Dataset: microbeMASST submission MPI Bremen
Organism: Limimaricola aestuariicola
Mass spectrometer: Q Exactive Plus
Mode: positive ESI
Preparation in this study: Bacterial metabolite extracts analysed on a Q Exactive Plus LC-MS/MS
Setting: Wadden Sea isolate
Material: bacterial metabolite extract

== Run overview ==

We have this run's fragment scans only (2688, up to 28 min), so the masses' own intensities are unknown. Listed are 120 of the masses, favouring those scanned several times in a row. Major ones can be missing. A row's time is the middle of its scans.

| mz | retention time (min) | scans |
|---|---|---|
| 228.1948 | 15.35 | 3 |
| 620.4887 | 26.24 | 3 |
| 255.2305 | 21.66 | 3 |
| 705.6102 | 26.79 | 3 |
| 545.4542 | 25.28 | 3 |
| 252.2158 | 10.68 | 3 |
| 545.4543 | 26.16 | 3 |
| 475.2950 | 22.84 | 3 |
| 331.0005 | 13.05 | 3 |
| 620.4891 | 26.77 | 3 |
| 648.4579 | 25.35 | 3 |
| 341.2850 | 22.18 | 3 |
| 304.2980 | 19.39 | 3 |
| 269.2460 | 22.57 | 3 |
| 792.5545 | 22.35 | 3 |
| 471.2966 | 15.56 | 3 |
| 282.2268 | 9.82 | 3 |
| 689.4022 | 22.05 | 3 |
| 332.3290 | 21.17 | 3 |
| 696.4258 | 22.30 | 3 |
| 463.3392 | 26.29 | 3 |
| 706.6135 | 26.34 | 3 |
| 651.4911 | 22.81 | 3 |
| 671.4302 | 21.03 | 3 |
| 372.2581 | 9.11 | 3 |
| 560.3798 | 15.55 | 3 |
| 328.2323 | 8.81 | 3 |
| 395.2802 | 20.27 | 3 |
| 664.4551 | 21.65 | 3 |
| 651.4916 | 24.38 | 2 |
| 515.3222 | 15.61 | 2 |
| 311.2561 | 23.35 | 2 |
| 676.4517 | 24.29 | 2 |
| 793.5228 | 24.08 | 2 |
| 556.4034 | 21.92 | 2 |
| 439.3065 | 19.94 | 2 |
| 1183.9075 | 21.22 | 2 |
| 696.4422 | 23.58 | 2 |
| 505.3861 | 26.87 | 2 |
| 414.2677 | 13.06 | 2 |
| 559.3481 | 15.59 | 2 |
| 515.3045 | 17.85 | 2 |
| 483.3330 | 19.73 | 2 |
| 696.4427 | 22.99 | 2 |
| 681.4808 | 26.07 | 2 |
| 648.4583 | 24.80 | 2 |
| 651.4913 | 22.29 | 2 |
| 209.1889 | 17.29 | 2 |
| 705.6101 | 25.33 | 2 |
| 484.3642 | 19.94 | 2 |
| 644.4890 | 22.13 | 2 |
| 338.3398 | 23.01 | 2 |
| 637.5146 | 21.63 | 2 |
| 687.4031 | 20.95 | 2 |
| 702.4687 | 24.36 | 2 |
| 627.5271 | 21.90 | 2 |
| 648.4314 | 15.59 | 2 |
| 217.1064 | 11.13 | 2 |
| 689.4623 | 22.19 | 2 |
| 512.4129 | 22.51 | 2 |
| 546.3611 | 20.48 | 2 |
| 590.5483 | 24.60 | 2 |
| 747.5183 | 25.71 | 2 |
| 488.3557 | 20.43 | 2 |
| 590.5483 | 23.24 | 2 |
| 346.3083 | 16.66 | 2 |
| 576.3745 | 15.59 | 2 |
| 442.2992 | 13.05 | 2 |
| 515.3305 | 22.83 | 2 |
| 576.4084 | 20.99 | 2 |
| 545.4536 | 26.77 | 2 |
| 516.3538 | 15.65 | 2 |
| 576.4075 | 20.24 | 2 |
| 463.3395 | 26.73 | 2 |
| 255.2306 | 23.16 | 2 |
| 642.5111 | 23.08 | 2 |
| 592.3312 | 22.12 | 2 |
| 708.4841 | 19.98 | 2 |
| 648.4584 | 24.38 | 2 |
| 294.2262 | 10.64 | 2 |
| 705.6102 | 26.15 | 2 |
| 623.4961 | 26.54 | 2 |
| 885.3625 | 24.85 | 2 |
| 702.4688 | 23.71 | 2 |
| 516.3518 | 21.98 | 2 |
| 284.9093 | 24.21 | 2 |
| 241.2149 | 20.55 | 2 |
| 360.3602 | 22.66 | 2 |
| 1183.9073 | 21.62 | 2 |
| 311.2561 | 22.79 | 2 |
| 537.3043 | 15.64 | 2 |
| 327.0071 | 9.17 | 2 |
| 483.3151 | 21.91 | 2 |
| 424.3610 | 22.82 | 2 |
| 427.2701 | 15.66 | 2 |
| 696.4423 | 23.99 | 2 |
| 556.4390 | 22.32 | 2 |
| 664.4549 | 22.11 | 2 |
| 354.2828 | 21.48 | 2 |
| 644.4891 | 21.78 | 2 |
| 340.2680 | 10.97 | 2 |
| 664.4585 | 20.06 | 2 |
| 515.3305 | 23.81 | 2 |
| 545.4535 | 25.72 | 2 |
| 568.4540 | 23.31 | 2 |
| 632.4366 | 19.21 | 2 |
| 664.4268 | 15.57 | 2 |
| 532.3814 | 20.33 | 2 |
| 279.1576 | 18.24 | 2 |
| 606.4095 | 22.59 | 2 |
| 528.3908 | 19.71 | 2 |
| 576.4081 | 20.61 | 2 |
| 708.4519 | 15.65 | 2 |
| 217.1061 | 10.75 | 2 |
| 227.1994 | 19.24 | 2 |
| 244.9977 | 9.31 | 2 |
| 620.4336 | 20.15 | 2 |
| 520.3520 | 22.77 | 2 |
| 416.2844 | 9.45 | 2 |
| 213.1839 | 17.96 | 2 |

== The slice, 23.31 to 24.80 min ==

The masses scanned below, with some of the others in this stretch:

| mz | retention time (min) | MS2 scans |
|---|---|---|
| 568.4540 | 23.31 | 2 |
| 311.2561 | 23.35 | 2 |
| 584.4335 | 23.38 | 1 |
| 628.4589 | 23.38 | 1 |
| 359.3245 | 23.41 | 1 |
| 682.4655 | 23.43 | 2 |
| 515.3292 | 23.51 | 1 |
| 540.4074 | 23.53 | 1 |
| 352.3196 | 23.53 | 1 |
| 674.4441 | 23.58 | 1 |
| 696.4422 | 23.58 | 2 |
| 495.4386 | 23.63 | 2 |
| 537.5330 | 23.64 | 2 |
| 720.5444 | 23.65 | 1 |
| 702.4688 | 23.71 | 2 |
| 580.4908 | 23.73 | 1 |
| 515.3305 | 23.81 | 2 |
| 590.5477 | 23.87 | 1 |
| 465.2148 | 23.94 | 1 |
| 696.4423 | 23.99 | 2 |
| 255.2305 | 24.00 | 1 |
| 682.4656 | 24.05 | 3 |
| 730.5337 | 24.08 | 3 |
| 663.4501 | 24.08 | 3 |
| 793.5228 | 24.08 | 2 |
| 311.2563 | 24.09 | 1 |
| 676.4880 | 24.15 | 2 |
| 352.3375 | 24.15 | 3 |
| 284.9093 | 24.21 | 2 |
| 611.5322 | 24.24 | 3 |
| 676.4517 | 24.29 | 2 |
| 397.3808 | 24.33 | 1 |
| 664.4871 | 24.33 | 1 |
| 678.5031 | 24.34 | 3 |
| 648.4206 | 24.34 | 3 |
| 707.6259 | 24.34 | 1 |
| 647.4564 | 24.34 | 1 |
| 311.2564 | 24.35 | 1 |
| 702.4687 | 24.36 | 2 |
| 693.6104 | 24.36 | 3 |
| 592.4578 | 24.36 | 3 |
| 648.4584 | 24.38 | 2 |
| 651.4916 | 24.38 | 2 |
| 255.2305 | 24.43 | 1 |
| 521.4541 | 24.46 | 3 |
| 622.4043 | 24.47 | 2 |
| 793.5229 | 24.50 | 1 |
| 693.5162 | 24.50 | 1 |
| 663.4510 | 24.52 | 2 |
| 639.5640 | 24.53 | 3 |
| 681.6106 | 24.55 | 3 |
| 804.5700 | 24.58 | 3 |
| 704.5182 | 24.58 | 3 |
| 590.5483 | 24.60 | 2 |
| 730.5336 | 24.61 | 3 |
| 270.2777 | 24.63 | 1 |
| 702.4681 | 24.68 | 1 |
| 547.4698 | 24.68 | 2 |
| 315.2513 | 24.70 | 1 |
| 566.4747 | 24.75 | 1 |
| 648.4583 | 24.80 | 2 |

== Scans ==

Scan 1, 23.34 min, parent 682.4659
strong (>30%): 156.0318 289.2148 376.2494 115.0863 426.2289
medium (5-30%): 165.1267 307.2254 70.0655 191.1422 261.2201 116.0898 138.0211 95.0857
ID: Fragments with one fitting formula: 115.0863 C5H11N2O+, 95.0857 C7H11+, 70.0655 C4H8N+.

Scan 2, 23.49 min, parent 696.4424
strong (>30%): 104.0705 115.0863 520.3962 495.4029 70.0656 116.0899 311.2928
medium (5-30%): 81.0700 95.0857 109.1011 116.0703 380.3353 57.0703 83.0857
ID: Fragments with one fitting formula: 116.0703 C5H10NO2+, 115.0863 C5H11N2O+, 109.1011 C8H13+, 104.0705 C4H10NO2+, 95.0857 C7H11+, 83.0857 C6H11+, 81.0700 C6H9+, 70.0656 C4H8N+, 57.0703 C4H9+.

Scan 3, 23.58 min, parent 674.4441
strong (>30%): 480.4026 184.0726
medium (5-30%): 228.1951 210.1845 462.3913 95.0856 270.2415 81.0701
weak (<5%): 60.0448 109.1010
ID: Fragments with one fitting formula: 95.0856 C7H11+, 81.0701 C6H9+.

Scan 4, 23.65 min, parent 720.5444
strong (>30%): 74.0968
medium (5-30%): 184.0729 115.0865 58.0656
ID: Fragments with one fitting formula: 115.0865 C5H11N2O+, 74.0968 C4H12N+, 58.0656 C3H8N+.

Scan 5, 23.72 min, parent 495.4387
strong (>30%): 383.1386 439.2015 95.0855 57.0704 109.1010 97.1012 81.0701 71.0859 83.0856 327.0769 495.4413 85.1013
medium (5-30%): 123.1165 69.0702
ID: Ion formula C31H59O4+; adduct and structure open. Possibly formed in the source. (p = 0.93).
Fragment ions: 57.0704: C4H9+; 69.0702: C5H9+; 71.0859: C5H11+; 81.0701: C6H9+; 83.0856: C6H11+; 85.1013: C6H13+; 95.0855: C7H11+; 97.1012: C7H13+; 109.1010: C8H13+; 123.1165: C9H15+; 495.4413: C31H59O4+ (precursor)

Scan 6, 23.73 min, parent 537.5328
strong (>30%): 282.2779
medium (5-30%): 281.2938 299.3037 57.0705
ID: [M+H]+ of C34H68N2O2; probably N-[2-(hexadecanoylamino)ethyl]hexadecanamide, CCCCCCCCCCCCCCCC(=O)NCCNC(=O)CCCCCCCCCCCCCCC or a near isomer. (p = 0.71). Class: Fatty Acyls.
Fragment ions: 57.0705: C4H9+; 281.2938: C18H37N2+; 282.2779: C18H36NO+

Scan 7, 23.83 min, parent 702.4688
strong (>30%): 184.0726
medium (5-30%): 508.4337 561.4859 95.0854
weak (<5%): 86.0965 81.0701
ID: Tentative formulas, best first: C36H68N3O8S+ 0.28. Fragments with one fitting formula: 95.0854 C7H11+.

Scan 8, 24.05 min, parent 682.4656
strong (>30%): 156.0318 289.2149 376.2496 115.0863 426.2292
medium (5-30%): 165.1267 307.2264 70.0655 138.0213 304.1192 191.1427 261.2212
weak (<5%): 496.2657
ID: Fragments with one fitting formula: 115.0863 C5H11N2O+, 70.0655 C4H8N+.

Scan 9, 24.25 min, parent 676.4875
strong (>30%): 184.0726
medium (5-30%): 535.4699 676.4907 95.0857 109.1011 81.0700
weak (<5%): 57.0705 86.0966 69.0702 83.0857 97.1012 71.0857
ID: Ion formula C36H71NO8P+; adduct and structure open. (p = 1.00). Class: Glycerophospholipids.
Fragment ions: 57.0705: C4H9+; 69.0702: C5H9+; 71.0857: C5H11+; 81.0700: C6H9+; 83.0857: C6H11+; 86.0966: C5H12N+; 95.0857: C7H11+; 97.1012: C7H13+; 109.1011: C8H13+; 184.0726: C5H15NO4P+; 535.4699: C34H63O4+ (C2H8NO4P lost); 676.4907: C36H71NO8P+ (precursor)

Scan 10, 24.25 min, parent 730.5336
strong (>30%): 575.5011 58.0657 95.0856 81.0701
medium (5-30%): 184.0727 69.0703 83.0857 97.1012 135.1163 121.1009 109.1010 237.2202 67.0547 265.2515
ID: Ion C40H77NO8P+, likely [M+H]+ of C40H76NO8P; structure open. (p = 0.99). Class: Glycerophospholipids.
Ranked candidates for C40H76NO8P [M+H]+: PE-NMe(18:1(11Z)/16:1(9Z)), CCCCCCC=CCCCCCCCCCC(=O)OCC(COP(=O)(O)OCCNC)OC(=O)CCCCCCCC=CCCCCCC, p=0.17; PE-NMe(16:1(9Z)/18:1(9Z)), CCCCCCC=CCCCCCCCC(=O)OCC(COP(=O)(O)OCCNC)OC(=O)CCCCCCCC=CCCCCCCCC, p=0.15; other, p=0.68
Fragment ions: 58.0657: C3H8N+; 67.0547: C5H7+; 69.0703: C5H9+; 81.0701: C6H9+; 83.0857: C6H11+; 95.0856: C7H11+; 97.1012: C7H13+; 109.1010: C8H13+; 121.1009: C9H13+; 135.1163: C10H15+; 184.0727: C5H15NO4P+; 237.2202: C16H29O+; 265.2515: C18H33O+; 575.5011: C37H67O4+ (C3H10NO4P lost)

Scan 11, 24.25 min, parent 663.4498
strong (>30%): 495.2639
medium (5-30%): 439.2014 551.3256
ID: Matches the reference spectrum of Tris(2,4-di-tert-butylphenyl)phosphate. Formula C42H63O4P, ion [M+H]+, structure C(C)(C)(C)c1cc(C(C)(C)C)ccc1OP(=O)(Oc1ccc(C(C)(C)C)cc1C(C)(C)C)Oc1ccc(C(C)(C)C)cc1C(C)(C)C. Class: Organic acids and derivatives > Organic phosphoric acids and derivatives.
Fragment ions: 439.2014: C26H32O4P+; 495.2639: C30H40O4P+ (C12H24 lost); 551.3256: C34H48O4P+ (C8H16 lost)

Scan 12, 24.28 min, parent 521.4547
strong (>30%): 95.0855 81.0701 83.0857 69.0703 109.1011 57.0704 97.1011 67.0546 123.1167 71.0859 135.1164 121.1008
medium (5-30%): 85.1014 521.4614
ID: Ion formula C33H61O4+; adduct and structure open. (p = 0.99). Class: Glycerolipids.
Fragment ions: 57.0704: C4H9+; 67.0546: C5H7+; 69.0703: C5H9+; 71.0859: C5H11+; 81.0701: C6H9+; 83.0857: C6H11+; 85.1014: C6H13+; 95.0855: C7H11+; 97.1011: C7H13+; 109.1011: C8H13+; 121.1008: C9H13+; 123.1167: C9H15+; 135.1164: C10H15+; 521.4614: C33H61O4+ (precursor)

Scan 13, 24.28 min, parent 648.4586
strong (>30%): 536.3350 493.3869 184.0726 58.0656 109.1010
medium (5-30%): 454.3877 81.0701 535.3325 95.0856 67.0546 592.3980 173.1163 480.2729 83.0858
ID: PC 26:1, C34H66NO8P, [M+H]+; phosphatidylcholine by its class-specific fragments. Only the total of carbons and double bonds is known.
Fragment ions: 58.0656: C3H8N+; 67.0546: C5H7+; 81.0701: C6H9+; 83.0858: C6H11+; 95.0856: C7H11+; 109.1010: C8H13+; 173.1163: C9H17O3+; 184.0726: C5H15NO4P+; 454.3877: C27H52NO4+ (C7H15O4P lost); 480.2729: C22H43NO8P+ (C12H24 lost); 493.3869: C30H53O5+; 536.3350: C26H51NO8P+ (C8H16 lost); 592.3980: C30H59NO8P+ (C4H8 lost)

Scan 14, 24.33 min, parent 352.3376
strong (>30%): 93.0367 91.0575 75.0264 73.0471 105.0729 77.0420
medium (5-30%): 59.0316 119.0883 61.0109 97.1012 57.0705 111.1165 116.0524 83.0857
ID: Fragments with one fitting formula: 111.1165 C8H15+, 97.1012 C7H13+, 83.0857 C6H11+, 57.0705 C4H9+.

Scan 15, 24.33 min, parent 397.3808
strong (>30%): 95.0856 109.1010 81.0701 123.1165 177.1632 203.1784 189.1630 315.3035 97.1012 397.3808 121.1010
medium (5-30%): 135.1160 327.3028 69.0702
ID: Ion formula C29H49+; adduct and structure open. (p = 0.99). Class: Steroids and steroid derivatives.
Fragment ions: 69.0702: C5H9+; 81.0701: C6H9+; 95.0856: C7H11+; 97.1012: C7H13+; 109.1010: C8H13+; 121.1010: C9H13+; 123.1165: C9H15+; 135.1160: C10H15+; 177.1632: C13H21+; 189.1630: C14H21+; 203.1784: C15H23+ (C14H26 lost); 315.3035: C23H39+ (C6H10 lost); 327.3028: C24H39+ (C5H10 lost); 397.3808: C29H49+ (precursor)

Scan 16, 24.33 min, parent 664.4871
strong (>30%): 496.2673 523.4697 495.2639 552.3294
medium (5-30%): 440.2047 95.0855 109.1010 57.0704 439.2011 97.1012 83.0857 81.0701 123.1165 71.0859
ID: Ion formula C35H71NO8P+; adduct and structure open. Much of the strong signal is not assigned to this ion.

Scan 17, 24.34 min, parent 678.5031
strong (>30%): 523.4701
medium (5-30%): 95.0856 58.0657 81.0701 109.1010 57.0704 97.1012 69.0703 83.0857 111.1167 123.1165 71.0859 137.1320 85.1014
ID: Ion C36H73NO8P+, likely [M+H]+ of C36H72NO8P; structure open. (p = 1.00). Class: Glycerophospholipids.
Ranked candidates for C36H72NO8P [M+H]+: CCCCCCCCCCCCCCC(=O)OCC(COP(=O)(O)OCCNC)OC(=O)CCCCCCCCCCCCCC, p=0.18; CCCCCCCCCCCCCCC(=O)OCC(COP(=O)(O)OCCCN)OC(=O)CCCCCCCCCCCCCC, p=0.11; CCCCCCCCCCCCCCCC(=O)OC(COC(=O)CCCCCCCCCCCCC)COP(=O)(O)OCCCN, p=0.03; other, p=0.68
Fragment ions: 57.0704: C4H9+; 58.0657: C3H8N+; 69.0703: C5H9+; 71.0859: C5H11+; 81.0701: C6H9+; 83.0857: C6H11+; 85.1014: C6H13+; 95.0856: C7H11+; 97.1012: C7H13+; 109.1010: C8H13+; 111.1167: C8H15+; 123.1165: C9H15+; 137.1320: C10H17+; 523.4701: C33H63O4+ (C3H10NO4P lost)

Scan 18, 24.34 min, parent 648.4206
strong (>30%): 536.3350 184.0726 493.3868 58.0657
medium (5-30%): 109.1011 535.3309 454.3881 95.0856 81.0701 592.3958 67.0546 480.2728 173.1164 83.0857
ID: Ion C33H63NO9P+, likely [M+H]+ of C33H62NO9P; structure open. (p = 0.75).
Ranked candidates for C33H62NO9P [M+H]+: CCCCCCCCC=CCCCCCCCC(=O)OCC(COP(=O)(O)OCCNC)OC(=O)CCCCCCCC=O (in silico), p=0.18; other, p=0.82
Fragment ions: 58.0657: C3H8N+; 67.0546: C5H7+; 81.0701: C6H9+; 83.0857: C6H11+; 95.0856: C7H11+; 109.1011: C8H13+; 173.1164: C9H17O3+; 184.0726: C5H15NO4P+; 454.3881: C27H52NO4+ (C6H11O5P lost); 480.2728: C22H43NO8P+ (C11H20O lost); 493.3868: C30H53O5+ (C3H10NO4P lost); 536.3350: C26H51NO8P+ (C7H12O lost); 592.3958: C30H59NO8P+ (C3H4O lost)

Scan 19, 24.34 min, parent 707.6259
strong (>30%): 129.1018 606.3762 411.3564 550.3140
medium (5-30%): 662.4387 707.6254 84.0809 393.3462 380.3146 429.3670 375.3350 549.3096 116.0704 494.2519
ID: Tentative composition C43H83N2O5+. (p = 0.78).
Fragment ions: 84.0809: C5H10N+; 116.0704: C5H10NO2+; 129.1018: C6H13N2O+; 375.3350: C24H43N2O+; 380.3146: C23H42NO3+; 393.3462: C24H45N2O2+; 411.3564: C24H47N2O3+; 429.3670: C24H49N2O4+; 707.6254: C43H83N2O5+ (precursor)

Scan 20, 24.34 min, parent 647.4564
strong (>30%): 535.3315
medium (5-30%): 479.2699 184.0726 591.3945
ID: [M+H]+ of C42H63O3P, probably Irgafos 168, CC(C)(C)c1ccc(OP(Oc2ccc(C(C)(C)C)cc2C(C)(C)C)Oc2ccc(C(C)(C)C)cc2C(C)(C)C)c(C(C)(C)C)c1. (p = 0.82). Class: Benzene and substituted derivatives.
Ranked candidates for C42H63O3P [M+H]+: Irgafos 168, CC(C)(C)c1ccc(OP(Oc2ccc(C(C)(C)C)cc2C(C)(C)C)Oc2ccc(C(C)(C)C)cc2C(C)(C)C)c(C(C)(C)C)c1, p=0.82; other, p=0.18
Fragment ions: 479.2699: C30H40O3P+ (C12H24 lost); 535.3315: C34H48O3P+ (C8H16 lost); 591.3945: C38H56O3P+ (C4H8 lost)

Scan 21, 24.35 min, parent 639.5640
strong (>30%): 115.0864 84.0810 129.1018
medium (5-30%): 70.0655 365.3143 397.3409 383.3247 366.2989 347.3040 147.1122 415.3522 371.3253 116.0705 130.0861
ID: [M+H]+ of C38H74N2O5; probably NAOrn 16:0/17:0, CCCCCCCCCCCCCCCC(=O)OC(CCCCCCCC)CCCCCCCC(=O)NC(CCCN)C(=O)O or a near isomer. (p = 0.90). Class: Carboxylic acids and derivatives.
Fragment ions: 70.0655: C4H8N+; 84.0810: C5H10N+; 115.0864: C5H11N2O+; 116.0705: C5H10NO2+; 129.1018: C6H13N2O+; 130.0861: C6H12NO2+; 147.1122: C6H15N2O2+; 347.3040: C22H39N2O+; 365.3143: C22H41N2O2+; 366.2989: C22H40NO3+; 371.3253: C21H43N2O3+; 383.3247: C22H43N2O3+; 397.3409: C23H45N2O3+; 415.3522: C23H47N2O4+

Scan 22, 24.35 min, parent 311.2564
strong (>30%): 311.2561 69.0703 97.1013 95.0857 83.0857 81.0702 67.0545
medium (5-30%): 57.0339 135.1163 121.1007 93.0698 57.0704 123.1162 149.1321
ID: A weak lead: MG 16:1, C19H36O4, [M+H-H2O]+. (p = 0.52).
Fragment ions: 57.0339: C3H5O+; 57.0704: C4H9+; 67.0545: C5H7+; 69.0703: C5H9+; 81.0702: C6H9+; 83.0857: C6H11+; 93.0698: C7H9+; 95.0857: C7H11+; 97.1013: C7H13+; 121.1007: C9H13+ (C10H22O3 lost); 123.1162: C9H15+ (C10H20O3 lost); 135.1163: C10H15+ (C9H20O3 lost); 149.1321: C11H17+ (C8H18O3 lost); 311.2561: C19H35O3+ (precursor)

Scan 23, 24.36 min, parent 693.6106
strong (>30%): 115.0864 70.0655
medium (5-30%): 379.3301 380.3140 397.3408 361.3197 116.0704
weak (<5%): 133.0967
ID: Ion C42H81N2O5+, likely [M+H]+ of C42H80N2O5; structure open. (p = 0.98). Class: Carboxylic acids and derivatives.
Ranked candidates for C42H80N2O5 [M+H]+: CCCCCCCCCCCCCCCC(CC(=O)NC(CCCN)C(=O)O)OC(=O)CCCCCCCCCC1CC1CCCCCC, p=0.24; CCCCCCCCCC=CCCCCCCCC(=O)OC(CCCCCCCCC)CCCCCCCC(=O)NC(CCCN)C(=O)O, p=0.03; CCCCCCCCC=CCCCCCCCCC(=O)OC(CCCCCCCCCCCCCCC)CC(=O)NC(CCCN)C(=O)O (in silico), p=0.03; other, p=0.70
Fragment ions: 70.0655: C4H8N+; 115.0864: C5H11N2O+; 116.0704: C5H10NO2+; 133.0967: C5H13N2O2+; 361.3197: C23H41N2O+; 379.3301: C23H43N2O2+; 380.3140: C23H42NO3+; 397.3408: C23H45N2O3+

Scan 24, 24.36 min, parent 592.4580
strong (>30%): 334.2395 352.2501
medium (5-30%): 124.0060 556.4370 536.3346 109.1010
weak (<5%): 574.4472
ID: Ion C32H66NO6S+, likely [M+H]+ of C32H65NO6S; structure open. (p = 0.96). Class: Fatty Acyls.
Ranked candidates for C32H65NO6S [M+H]+: CC(C)CCCCCCCCCCCC(O)C(CS(=O)(=O)O)NC(=O)C(O)CCCCCCCCCCC(C)C, p=0.23; CCCCCCCCCCCCCCC(O)C(CS(=O)(=O)O)NC(=O)C(O)CCCCCCCCCCCCC, p=0.03; other, p=0.74
Fragment ions: 109.1010: C8H13+; 124.0060: C2H6NO3S+; 334.2395: C17H36NO3S+; 352.2501: C17H38NO4S+; 556.4370: C32H62NO4S+ (2 H2O lost); 574.4472: C32H64NO5S+ (H2O lost)

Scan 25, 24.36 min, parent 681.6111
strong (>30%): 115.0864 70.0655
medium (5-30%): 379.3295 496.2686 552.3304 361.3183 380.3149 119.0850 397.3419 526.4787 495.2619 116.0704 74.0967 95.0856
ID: Ion C41H81N2O5+, likely [M+H]+ of C41H80N2O5; structure open. (p = 0.98). Class: Carboxylic acids and derivatives.
Ranked candidates for C41H80N2O5 [M+H]+: CCCCCCCCCCCCCCCCCC(=O)OC(CCCCCCCCCCCCCCC)CC(=O)NC(CCCN)C(=O)O, p=0.43; CCCCCCCCCCCCCCCCCC(=O)OC(CCCCCCCCC)CCCCCCCC(=O)NC(CCCN)C(=O)O, p=0.06; other, p=0.51
Fragment ions: 70.0655: C4H8N+; 74.0967: C4H12N+; 95.0856: C7H11+; 115.0864: C5H11N2O+; 116.0704: C5H10NO2+; 119.0850: C9H11+; 380.3149: C23H42NO3+; 397.3419: C23H45N2O3+

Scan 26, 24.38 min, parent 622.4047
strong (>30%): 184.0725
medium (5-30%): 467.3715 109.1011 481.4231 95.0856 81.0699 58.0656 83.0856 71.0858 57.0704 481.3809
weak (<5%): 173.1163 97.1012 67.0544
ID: Ion formula C31H61NO9P+; adduct and structure open. (p = 0.98). Class: Glycerophospholipids.
Fragment ions: 57.0704: C4H9+; 58.0656: C3H8N+; 67.0544: C5H7+; 71.0858: C5H11+; 81.0699: C6H9+; 83.0856: C6H11+; 95.0856: C7H11+; 97.1012: C7H13+; 109.1011: C8H13+; 173.1163: C9H17O3+; 184.0725: C5H15NO4P+; 467.3715: C28H51O5+ (C3H10NO4P lost); 481.3809: C29H54O3P+ (C2H7NO6 lost); 481.4231: C30H57O4+ (CH4NO5P lost)

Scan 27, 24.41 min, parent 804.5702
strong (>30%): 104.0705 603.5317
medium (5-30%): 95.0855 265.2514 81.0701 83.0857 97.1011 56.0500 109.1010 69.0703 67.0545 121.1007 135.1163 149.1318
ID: Ion C43H83NO10P+, likely [M+H]+ of C43H82NO10P; structure open. (p = 0.93). Class: Glycerophospholipids.
Fragment ions: 56.0500: C3H6N+; 67.0545: C5H7+; 69.0703: C5H9+; 81.0701: C6H9+; 83.0857: C6H11+; 95.0855: C7H11+; 97.1011: C7H13+; 104.0705: C4H10NO2+; 109.1010: C8H13+; 121.1007: C9H13+; 135.1163: C10H15+; 149.1318: C11H17+; 265.2514: C18H33O+; 603.5317: C39H71O4+

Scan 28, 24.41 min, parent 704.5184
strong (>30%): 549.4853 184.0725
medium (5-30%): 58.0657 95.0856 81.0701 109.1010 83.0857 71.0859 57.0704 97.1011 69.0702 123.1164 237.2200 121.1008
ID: Ion formula C38H75NO8P+; adduct and structure open. (p = 1.00). Class: Glycerophospholipids.
Fragment ions: 57.0704: C4H9+; 58.0657: C3H8N+; 69.0702: C5H9+; 71.0859: C5H11+; 81.0701: C6H9+; 83.0857: C6H11+; 95.0856: C7H11+; 97.1011: C7H13+; 109.1010: C8H13+; 121.1008: C9H13+; 123.1164: C9H15+; 184.0725: C5H15NO4P+; 237.2200: C16H29O+; 549.4853: C35H65O4+ (C3H10NO4P lost)

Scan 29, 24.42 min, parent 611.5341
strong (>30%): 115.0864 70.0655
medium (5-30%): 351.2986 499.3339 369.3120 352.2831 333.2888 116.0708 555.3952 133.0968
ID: Level 3: related to the [M+H]+ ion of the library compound, CCCCCCCCCCCCCCC(=O)OC(CCCCCCC)CCCCCCC(=O)NC(CCCN)C(=O)O, with +CH2 (+14.0157 Da). Likely C36H70N2O5, observed as [M+H]+. The formula is firmer than the structure.
Fragment ions: 70.0655: C4H8N+; 115.0864: C5H11N2O+; 116.0708: C5H10NO2+; 133.0968: C5H13N2O2+; 333.2888: C21H37N2O+; 351.2986: C21H39N2O2+; 352.2831: C21H38NO3+; 369.3120: C21H41N2O3+

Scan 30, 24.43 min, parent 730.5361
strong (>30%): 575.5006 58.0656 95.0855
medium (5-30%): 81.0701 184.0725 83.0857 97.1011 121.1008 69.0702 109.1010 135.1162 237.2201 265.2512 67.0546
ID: Ion C40H77NO8P+, likely [M+H]+ of C40H76NO8P; structure open. (p = 0.99). Class: Glycerophospholipids.
Ranked candidates for C40H76NO8P [M+H]+: PE-NMe(18:1(11Z)/16:1(9Z)), CCCCCCC=CCCCCCCCCCC(=O)OCC(COP(=O)(O)OCCNC)OC(=O)CCCCCCCC=CCCCCCC, p=0.17; PE-NMe(16:1(9Z)/18:1(9Z)), CCCCCCC=CCCCCCCCC(=O)OCC(COP(=O)(O)OCCNC)OC(=O)CCCCCCCC=CCCCCCCCC, p=0.15; other, p=0.68
Fragment ions: 58.0656: C3H8N+; 67.0546: C5H7+; 69.0702: C5H9+; 81.0701: C6H9+; 83.0857: C6H11+; 95.0855: C7H11+; 97.1011: C7H13+; 109.1010: C8H13+; 121.1008: C9H13+; 135.1162: C10H15+; 184.0725: C5H15NO4P+; 237.2201: C16H29O+; 265.2512: C18H33O+; 575.5006: C37H67O4+ (C3H10NO4P lost)

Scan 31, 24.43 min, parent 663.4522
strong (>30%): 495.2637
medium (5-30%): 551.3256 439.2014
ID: Neutral formula C42H63O4P ([M+H]+); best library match Tris(2,4-di-tert-butylphenyl)phosphate, SMILES CC(C)(C)c1ccc(OP(=O)(Oc2ccc(C(C)(C)C)cc2C(C)(C)C)Oc2ccc(C(C)(C)C)cc2C(C)(C)C)c(C(C)(C)C)c1. Isomers are not excluded. Compound class: Organic phosphoric acids and derivatives.
Fragment ions: 439.2014: C26H32O4P+; 495.2637: C30H40O4P+ (C12H24 lost); 551.3256: C34H48O4P+ (C8H16 lost)

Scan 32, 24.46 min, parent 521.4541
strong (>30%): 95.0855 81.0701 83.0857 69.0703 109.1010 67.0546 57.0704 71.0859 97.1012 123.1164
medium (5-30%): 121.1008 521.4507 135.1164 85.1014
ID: Ion formula C33H61O4+; adduct and structure open. (p = 0.99). Class: Glycerolipids.
Fragment ions: 57.0704: C4H9+; 67.0546: C5H7+; 69.0703: C5H9+; 71.0859: C5H11+; 81.0701: C6H9+; 83.0857: C6H11+; 85.1014: C6H13+; 95.0855: C7H11+; 97.1012: C7H13+; 109.1010: C8H13+; 121.1008: C9H13+; 123.1164: C9H15+; 135.1164: C10H15+; 521.4507: C33H61O4+ (precursor)

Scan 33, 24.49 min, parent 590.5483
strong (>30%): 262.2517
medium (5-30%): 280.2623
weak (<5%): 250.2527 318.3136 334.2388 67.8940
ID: Ion C38H72NO3+, likely [M+H]+ of C38H71NO3; structure open. (p = 0.98).
Fragment ions: 250.2527: C17H32N+; 262.2517: C18H32N+; 280.2623: C18H34NO+

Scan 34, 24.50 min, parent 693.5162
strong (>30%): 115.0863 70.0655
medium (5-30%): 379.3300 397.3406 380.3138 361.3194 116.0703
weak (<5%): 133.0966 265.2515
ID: Tentative formulas, best first: C43H69N2O5+ 0.30. Fragments with one fitting formula: 116.0703 C5H10NO2+, 115.0863 C5H11N2O+, 70.0655 C4H8N+.

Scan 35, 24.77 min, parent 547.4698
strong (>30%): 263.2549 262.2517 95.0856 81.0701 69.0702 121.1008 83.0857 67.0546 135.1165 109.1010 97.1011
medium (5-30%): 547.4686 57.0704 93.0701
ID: Fragments with one fitting formula: 135.1165 C10H15+, 121.1008 C9H13+, 109.1010 C8H13+, 97.1011 C7H13+, 95.0856 C7H11+, 93.0701 C7H9+, 83.0857 C6H11+, 81.0701 C6H9+, 69.0702 C5H9+, 67.0546 C5H7+, 57.0704 C4H9+.

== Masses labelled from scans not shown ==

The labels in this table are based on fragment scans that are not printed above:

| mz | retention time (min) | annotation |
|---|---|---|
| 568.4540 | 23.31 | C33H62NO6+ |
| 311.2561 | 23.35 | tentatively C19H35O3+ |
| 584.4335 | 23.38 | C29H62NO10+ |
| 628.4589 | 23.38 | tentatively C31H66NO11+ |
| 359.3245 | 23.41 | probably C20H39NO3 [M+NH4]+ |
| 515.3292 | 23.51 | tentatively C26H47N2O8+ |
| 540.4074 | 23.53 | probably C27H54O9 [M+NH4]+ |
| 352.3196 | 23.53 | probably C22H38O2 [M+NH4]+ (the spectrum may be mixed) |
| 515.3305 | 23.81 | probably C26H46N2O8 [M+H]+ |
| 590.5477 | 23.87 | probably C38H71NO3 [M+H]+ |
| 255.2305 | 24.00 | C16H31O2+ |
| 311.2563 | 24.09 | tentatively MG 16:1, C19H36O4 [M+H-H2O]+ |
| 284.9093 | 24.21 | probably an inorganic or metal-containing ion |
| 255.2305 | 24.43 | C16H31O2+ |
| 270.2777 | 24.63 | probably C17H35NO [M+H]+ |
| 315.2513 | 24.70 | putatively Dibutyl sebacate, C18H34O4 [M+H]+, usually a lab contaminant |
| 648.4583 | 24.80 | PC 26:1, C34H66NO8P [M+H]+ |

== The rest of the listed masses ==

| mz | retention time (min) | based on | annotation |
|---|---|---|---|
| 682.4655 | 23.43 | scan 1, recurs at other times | unassigned (perhaps background, or a peak's tail) |
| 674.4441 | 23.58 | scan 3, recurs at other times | unassigned (perhaps background, or a peak's tail) |
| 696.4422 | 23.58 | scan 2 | unassigned |
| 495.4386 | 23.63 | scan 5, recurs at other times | probably C31H59O4+ (perhaps background, or a peak's tail) |
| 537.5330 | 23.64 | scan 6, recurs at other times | likely N-[2-(hexadecanoylamino)ethyl]hexadecanamide or an isomer, C34H68N2O2 [M+H]+, usually a lab contaminant (perhaps background, or a peak's tail) |
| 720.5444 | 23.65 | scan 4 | unassigned |
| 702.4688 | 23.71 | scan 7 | unassigned |
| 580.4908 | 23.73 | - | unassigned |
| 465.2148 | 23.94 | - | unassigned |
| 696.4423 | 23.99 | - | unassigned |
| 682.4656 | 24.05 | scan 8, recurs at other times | unassigned (perhaps background, or a peak's tail) |
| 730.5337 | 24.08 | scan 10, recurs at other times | probably C40H76NO8P [M+H]+ (perhaps background, or a peak's tail) |
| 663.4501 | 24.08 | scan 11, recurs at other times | putatively Tris(2,4-di-tert-butylphenyl)phosphate, C42H63O4P [M+H]+, usually a lab contaminant (perhaps background, or a peak's tail) |
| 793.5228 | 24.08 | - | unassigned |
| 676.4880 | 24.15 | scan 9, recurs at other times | C36H71NO8P+ (perhaps background, or a peak's tail) |
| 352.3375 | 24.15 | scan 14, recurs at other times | unassigned (perhaps background, or a peak's tail) |
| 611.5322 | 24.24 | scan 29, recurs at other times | probably C36H70N2O5 [M+H]+ (perhaps background, or a peak's tail) |
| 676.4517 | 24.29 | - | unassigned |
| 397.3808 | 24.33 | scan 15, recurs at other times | C29H49+ (perhaps background, or a peak's tail) |
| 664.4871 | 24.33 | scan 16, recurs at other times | probably C35H71NO8P+ (the spectrum may be mixed) (perhaps background, or a peak's tail) |
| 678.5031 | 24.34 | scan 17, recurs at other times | probably C36H72NO8P [M+H]+ (perhaps background, or a peak's tail) |
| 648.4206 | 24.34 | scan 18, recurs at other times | probably C33H62NO9P [M+H]+ (perhaps background, or a peak's tail) |
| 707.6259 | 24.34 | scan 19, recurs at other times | tentatively C43H83N2O5+ (perhaps background, or a peak's tail) |
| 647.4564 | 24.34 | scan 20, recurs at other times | likely Irgafos 168, C42H63O3P [M+H]+, usually a lab contaminant (perhaps background, or a peak's tail) |
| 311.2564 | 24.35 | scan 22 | tentatively MG 16:1, C19H36O4 [M+H-H2O]+ |
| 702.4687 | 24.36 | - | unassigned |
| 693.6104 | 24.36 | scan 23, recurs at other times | probably C42H80N2O5 [M+H]+ (perhaps background, or a peak's tail) |
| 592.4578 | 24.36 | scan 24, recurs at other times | probably C32H65NO6S [M+H]+ (perhaps background, or a peak's tail) |
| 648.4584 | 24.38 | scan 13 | PC 26:1, C34H66NO8P [M+H]+ |
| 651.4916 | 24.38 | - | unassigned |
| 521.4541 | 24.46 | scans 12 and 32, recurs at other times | C33H61O4+ (perhaps background, or a peak's tail) |
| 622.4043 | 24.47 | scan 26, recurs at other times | C31H61NO9P+ (perhaps background, or a peak's tail) |
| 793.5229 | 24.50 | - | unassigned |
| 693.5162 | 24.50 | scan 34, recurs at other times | unassigned (perhaps background, or a peak's tail) |
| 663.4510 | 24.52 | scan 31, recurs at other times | putatively Tris(2,4-di-tert-butylphenyl)phosphate, C42H63O4P [M+H]+, usually a lab contaminant (perhaps background, or a peak's tail) |
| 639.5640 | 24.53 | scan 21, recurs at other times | likely NAOrn 16:0/17:0 or an isomer, C38H74N2O5 [M+H]+ (perhaps background, or a peak's tail) |
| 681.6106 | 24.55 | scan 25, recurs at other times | probably C41H80N2O5 [M+H]+ (perhaps background, or a peak's tail) |
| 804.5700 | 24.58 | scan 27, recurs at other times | probably C43H82NO10P [M+H]+ (perhaps background, or a peak's tail) |
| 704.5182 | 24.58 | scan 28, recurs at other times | C38H75NO8P+ (perhaps background, or a peak's tail) |
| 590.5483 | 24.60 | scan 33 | probably C38H71NO3 [M+H]+ |
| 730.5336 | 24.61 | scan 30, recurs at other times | probably C40H76NO8P [M+H]+ (perhaps background, or a peak's tail) |
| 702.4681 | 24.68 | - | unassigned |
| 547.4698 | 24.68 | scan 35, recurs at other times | unassigned (perhaps background, or a peak's tail) |
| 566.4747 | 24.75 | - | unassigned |